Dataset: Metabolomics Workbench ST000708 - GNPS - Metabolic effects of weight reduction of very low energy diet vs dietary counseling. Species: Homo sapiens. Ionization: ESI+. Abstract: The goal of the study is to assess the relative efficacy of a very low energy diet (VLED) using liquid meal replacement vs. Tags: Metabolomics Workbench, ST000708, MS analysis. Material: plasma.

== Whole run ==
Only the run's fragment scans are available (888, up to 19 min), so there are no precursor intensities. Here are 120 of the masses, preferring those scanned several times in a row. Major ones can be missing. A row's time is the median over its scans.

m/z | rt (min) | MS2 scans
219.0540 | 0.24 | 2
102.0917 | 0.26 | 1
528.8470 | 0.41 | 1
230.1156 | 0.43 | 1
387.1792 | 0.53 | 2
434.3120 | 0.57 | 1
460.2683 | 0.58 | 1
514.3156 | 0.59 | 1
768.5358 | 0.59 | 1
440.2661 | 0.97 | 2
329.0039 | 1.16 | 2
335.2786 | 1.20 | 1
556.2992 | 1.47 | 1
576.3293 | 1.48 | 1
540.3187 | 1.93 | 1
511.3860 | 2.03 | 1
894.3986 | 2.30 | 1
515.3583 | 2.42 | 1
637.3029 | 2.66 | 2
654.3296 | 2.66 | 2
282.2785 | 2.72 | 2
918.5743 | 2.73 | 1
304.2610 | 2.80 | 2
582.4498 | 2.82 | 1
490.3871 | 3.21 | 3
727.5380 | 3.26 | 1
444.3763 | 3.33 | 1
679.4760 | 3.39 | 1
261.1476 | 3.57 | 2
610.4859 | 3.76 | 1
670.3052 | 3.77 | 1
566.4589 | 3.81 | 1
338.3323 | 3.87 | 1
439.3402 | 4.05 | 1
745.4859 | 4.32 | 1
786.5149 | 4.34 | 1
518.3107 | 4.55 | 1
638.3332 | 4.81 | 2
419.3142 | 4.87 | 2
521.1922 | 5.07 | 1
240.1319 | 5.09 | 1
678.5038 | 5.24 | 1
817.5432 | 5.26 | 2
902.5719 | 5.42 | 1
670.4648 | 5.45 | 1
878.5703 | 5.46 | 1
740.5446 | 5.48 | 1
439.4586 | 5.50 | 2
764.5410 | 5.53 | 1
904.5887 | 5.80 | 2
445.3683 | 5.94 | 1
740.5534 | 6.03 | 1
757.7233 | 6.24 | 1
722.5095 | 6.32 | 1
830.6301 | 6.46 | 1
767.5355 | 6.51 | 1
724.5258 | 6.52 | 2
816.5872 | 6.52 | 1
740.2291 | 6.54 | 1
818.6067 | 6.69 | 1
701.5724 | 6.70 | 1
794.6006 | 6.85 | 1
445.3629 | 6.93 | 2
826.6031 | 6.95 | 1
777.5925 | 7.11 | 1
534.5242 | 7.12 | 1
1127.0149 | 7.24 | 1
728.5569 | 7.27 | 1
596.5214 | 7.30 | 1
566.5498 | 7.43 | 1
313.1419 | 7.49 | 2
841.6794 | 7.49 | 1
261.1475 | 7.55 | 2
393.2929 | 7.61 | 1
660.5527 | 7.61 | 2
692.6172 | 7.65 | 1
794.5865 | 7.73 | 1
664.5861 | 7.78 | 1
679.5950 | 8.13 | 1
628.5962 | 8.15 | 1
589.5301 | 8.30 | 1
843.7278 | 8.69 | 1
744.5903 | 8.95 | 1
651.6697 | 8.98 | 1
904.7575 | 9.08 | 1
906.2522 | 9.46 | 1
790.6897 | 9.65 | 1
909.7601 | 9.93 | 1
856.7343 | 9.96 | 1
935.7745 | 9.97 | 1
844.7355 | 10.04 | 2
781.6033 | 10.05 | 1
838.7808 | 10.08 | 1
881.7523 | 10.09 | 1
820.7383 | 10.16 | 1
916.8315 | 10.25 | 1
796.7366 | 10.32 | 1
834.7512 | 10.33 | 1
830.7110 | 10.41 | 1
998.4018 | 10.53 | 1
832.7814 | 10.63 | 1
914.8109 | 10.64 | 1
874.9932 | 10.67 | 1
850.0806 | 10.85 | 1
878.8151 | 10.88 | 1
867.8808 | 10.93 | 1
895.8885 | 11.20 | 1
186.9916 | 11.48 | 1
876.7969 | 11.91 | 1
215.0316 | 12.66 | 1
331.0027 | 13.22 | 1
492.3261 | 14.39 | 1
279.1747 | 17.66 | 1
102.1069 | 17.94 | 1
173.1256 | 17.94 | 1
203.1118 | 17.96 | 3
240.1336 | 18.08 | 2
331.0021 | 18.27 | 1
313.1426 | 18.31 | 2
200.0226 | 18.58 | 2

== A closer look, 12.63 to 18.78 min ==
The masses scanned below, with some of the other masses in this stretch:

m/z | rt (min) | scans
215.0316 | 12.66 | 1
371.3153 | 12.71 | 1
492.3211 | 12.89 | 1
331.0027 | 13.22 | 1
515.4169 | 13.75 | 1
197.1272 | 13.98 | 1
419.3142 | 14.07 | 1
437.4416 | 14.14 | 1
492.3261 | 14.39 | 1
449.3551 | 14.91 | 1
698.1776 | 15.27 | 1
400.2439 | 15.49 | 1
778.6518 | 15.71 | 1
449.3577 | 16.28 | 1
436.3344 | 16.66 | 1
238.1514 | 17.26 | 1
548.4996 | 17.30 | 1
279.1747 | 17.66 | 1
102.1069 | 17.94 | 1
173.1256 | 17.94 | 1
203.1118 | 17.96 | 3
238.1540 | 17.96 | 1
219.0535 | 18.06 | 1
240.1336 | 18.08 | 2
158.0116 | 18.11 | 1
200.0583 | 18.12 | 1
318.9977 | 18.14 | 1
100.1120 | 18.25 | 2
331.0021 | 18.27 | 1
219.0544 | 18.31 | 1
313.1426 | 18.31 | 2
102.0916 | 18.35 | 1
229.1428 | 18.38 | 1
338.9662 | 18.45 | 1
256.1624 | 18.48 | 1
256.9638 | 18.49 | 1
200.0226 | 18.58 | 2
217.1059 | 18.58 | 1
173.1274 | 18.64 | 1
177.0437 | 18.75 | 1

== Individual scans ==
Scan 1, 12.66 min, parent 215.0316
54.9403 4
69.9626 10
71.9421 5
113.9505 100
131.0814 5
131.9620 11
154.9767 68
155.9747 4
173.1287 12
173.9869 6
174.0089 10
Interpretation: Reads as inorganic or metal-containing ion. Confidence 0.80.

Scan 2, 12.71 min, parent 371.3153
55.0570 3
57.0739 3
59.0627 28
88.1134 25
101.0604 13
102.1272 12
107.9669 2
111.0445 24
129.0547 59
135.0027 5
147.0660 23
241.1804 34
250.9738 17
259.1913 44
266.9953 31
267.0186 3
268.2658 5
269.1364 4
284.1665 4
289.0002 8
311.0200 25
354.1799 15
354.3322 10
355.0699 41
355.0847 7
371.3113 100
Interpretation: Fragments with one fitting formula: 129.0547 C6H9O3+, 111.0445 C6H7O2+, 102.1272 C6H16N+, 101.0604 C5H9O2+. Formula: undetermined. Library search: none.

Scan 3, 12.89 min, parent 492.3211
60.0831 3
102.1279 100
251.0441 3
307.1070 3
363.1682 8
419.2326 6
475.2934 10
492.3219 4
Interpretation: Mass differences fit NH3 to 475.2934. Formula candidates: C30H42N3O3+, score 0.73. Assuming C30H42N3O3+: fragments: 475.2934 C30H39N2O3+, 419.2326 C26H31N2O3+, 363.1682 C22H23N2O3+, 102.1279 C6H16N+. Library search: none.

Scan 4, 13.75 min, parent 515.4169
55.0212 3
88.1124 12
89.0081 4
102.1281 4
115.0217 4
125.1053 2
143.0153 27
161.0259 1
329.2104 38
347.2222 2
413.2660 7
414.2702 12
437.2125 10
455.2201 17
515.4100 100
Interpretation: Fragments with one fitting formula: 102.1281 C6H16N+, 88.1124 C5H14N+. Formula: undetermined. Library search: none.

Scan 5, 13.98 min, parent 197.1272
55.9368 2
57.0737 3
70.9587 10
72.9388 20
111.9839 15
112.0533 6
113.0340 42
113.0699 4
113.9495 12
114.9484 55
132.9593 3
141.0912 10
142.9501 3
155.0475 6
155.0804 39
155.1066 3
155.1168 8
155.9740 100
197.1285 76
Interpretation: Best ion formula, uncertain: C10H17N2O2+. This spectrum alone may not be enough to confirm it.

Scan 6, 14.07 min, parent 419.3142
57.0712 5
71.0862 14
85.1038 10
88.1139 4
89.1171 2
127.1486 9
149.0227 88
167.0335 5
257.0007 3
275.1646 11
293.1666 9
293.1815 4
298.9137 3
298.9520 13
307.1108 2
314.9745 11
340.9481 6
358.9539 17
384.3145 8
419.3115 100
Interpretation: Fragments with one fitting formula: 127.1486 C9H19+, 71.0862 C5H11+. Formula candidates: C26H43O4+, score 0.36. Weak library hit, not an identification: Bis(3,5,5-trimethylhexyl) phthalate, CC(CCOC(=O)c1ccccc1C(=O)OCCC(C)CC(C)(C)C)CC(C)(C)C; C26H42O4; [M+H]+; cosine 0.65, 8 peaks.

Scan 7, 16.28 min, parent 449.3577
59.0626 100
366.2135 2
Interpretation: Best ion formula, uncertain: C26H50NaO4+. Another ion of the same compound would help confirm this.

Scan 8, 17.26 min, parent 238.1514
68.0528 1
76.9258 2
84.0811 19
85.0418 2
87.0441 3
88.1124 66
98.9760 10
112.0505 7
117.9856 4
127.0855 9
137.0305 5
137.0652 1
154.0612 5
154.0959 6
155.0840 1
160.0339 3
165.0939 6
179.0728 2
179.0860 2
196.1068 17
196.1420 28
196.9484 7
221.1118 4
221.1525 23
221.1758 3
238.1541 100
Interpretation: Mass differences fit C2H2O to 196.1420. Fragments with one fitting formula: 88.1124 C5H14N+, 84.0811 C5H10N+. Formula: undetermined. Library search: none.

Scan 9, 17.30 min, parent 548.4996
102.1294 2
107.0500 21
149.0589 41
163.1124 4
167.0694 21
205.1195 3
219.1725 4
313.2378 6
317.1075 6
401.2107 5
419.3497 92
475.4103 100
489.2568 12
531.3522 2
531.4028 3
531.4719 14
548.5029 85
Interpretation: Best ion formula, uncertain: C35H66NO3+. This scan alone may not settle the call. Confidence 0.81.
Fragment ions: 149.0589: C9H9O2+; 163.1124: C11H15O+; 167.0694: C9H11O3+; 419.3497: C27H47O3+; 548.5029: precursor

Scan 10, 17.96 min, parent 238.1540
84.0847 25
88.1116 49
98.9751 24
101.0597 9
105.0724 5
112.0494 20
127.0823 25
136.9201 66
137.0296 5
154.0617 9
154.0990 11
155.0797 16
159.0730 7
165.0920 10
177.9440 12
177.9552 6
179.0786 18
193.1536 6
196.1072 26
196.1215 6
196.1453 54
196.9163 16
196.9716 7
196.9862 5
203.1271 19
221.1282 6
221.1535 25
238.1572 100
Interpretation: Mass differences fit C3H6 to 196.1072. Fragments with one fitting formula: 112.0494 C4H6N3O+, 101.0597 C5H9O2+, 88.1116 C5H14N+. Formula: undetermined. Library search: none.

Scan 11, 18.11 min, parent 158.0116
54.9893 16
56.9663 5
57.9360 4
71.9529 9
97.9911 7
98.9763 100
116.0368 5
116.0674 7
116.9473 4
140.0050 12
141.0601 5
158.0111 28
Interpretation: Reads as inorganic or metal-containing ion. Confidence 0.80.

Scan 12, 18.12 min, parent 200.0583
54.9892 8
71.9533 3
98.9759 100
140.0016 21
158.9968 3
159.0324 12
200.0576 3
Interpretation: Probably not a sample metabolite as such: calcium adduct ion, CaC7H14NO3+. Confidence 0.58.

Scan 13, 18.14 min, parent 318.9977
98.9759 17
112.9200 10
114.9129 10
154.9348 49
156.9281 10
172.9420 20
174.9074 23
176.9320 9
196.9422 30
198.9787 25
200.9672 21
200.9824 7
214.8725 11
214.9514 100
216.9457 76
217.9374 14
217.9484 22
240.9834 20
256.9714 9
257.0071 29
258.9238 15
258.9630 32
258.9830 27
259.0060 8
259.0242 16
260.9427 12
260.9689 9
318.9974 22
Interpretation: Reads as inorganic or metal-containing ion. Confidence 0.65.

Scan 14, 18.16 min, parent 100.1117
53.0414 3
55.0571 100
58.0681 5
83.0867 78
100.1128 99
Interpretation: The ion is C6H14N+. This scan alone may not settle the call.

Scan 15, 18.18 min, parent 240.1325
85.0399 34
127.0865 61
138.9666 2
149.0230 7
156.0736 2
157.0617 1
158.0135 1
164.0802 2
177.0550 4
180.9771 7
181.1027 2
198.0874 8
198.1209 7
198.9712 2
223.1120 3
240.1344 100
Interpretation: Fragments with one fitting formula: 127.0865 C6H11N2O+, 85.0399 C3H5N2O+. Formula: undetermined. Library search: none.

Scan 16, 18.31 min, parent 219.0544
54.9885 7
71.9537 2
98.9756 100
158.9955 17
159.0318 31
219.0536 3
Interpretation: Reads as metal adduct ion. Confidence 0.60.

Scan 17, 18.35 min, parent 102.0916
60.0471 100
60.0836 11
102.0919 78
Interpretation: Best ion formula, uncertain: C5H12NO+.

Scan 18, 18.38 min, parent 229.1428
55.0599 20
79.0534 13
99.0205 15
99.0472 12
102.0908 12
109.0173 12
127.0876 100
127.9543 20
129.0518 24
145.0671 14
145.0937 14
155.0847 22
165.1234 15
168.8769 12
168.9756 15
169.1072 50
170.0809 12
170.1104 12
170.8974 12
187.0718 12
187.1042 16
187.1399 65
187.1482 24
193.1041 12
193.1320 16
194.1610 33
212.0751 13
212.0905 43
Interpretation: Fragments with one fitting formula: 79.0534 C6H7+. Formula: undetermined. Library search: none.

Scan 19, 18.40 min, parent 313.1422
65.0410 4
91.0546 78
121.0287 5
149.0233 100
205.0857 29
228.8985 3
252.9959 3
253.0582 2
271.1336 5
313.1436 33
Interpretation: [M+H]+ of C19H20O4; probably Benzyl butyl phthalate, CCCCOC(=O)c1ccccc1C(=O)OCc1ccccc1 or a near isomer. Confidence 0.81. Class: Benzene and substituted derivatives.
Fragment ions: 91.0546: C7H7+; 121.0287: C7H5O2+; 149.0233: C8H5O3+; 205.0857: C12H13O3+; 271.1336: C17H19O3+ loss of C2H2O; 313.1436: precursor
Structure candidates for C19H20O4 [M+H]+, most likely first: Benzyl butyl phthalate, CCCCOC(=O)c1ccccc1C(=O)OCc1ccccc1 0.45; something else 0.55

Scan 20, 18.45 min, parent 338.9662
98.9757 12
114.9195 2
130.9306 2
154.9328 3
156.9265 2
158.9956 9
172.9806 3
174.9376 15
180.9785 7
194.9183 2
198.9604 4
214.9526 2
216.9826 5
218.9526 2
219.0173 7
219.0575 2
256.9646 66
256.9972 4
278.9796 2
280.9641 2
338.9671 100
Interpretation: Reads as inorganic or metal-containing ion. Confidence 0.80.

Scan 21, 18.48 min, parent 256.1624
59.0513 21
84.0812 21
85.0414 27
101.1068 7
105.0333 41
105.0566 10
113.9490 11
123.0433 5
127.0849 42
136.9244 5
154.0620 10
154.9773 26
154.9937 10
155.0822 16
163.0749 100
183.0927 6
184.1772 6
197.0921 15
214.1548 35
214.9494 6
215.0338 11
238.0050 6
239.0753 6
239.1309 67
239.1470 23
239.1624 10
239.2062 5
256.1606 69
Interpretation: Fragments with one fitting formula: 101.1068 C5H13N2+, 84.0812 C5H10N+. Formula: undetermined. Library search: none.

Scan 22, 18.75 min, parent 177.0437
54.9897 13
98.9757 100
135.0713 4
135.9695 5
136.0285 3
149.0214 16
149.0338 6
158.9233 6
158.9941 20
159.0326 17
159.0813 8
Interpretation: Reads as metal adduct ion. Confidence 0.84.

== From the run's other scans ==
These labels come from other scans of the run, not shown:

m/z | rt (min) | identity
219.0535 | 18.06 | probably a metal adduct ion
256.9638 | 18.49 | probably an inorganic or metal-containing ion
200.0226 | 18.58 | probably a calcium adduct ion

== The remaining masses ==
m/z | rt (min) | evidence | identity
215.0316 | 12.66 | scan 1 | probably an inorganic or metal-containing ion
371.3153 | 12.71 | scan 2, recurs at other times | unknown (perhaps background, or a peak's tail)
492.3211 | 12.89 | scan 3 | unknown
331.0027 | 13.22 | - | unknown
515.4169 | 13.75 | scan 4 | unknown
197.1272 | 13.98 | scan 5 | tentatively C10H17N2O2+
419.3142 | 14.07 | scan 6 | unknown
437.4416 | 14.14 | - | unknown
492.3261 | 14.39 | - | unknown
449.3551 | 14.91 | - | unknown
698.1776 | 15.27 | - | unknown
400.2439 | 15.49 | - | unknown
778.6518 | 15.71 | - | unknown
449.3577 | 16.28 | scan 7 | tentatively C26H50NaO4+
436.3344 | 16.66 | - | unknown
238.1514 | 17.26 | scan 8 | unknown
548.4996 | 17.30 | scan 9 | tentatively C35H66NO3+
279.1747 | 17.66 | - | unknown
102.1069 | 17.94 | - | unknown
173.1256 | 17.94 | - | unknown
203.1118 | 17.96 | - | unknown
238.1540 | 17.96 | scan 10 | unknown
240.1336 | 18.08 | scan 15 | unknown
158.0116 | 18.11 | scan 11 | probably an inorganic or metal-containing ion
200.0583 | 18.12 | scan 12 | probably a calcium adduct ion
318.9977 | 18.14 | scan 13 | probably an inorganic or metal-containing ion
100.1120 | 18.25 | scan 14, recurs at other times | probably C6H14N+ (perhaps background, or a peak's tail)
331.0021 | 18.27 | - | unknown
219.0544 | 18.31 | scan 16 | probably a metal adduct ion
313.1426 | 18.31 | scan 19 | likely Benzyl butyl phthalate or an isomer, C19H20O4 [M+H]+, usually a lab contaminant
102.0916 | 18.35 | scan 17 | tentatively C5H12NO+
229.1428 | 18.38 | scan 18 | unknown
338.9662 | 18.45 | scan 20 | probably an inorganic or metal-containing ion
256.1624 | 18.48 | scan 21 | unknown
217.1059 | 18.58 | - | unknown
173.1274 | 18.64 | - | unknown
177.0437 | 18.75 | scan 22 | probably a metal adduct ion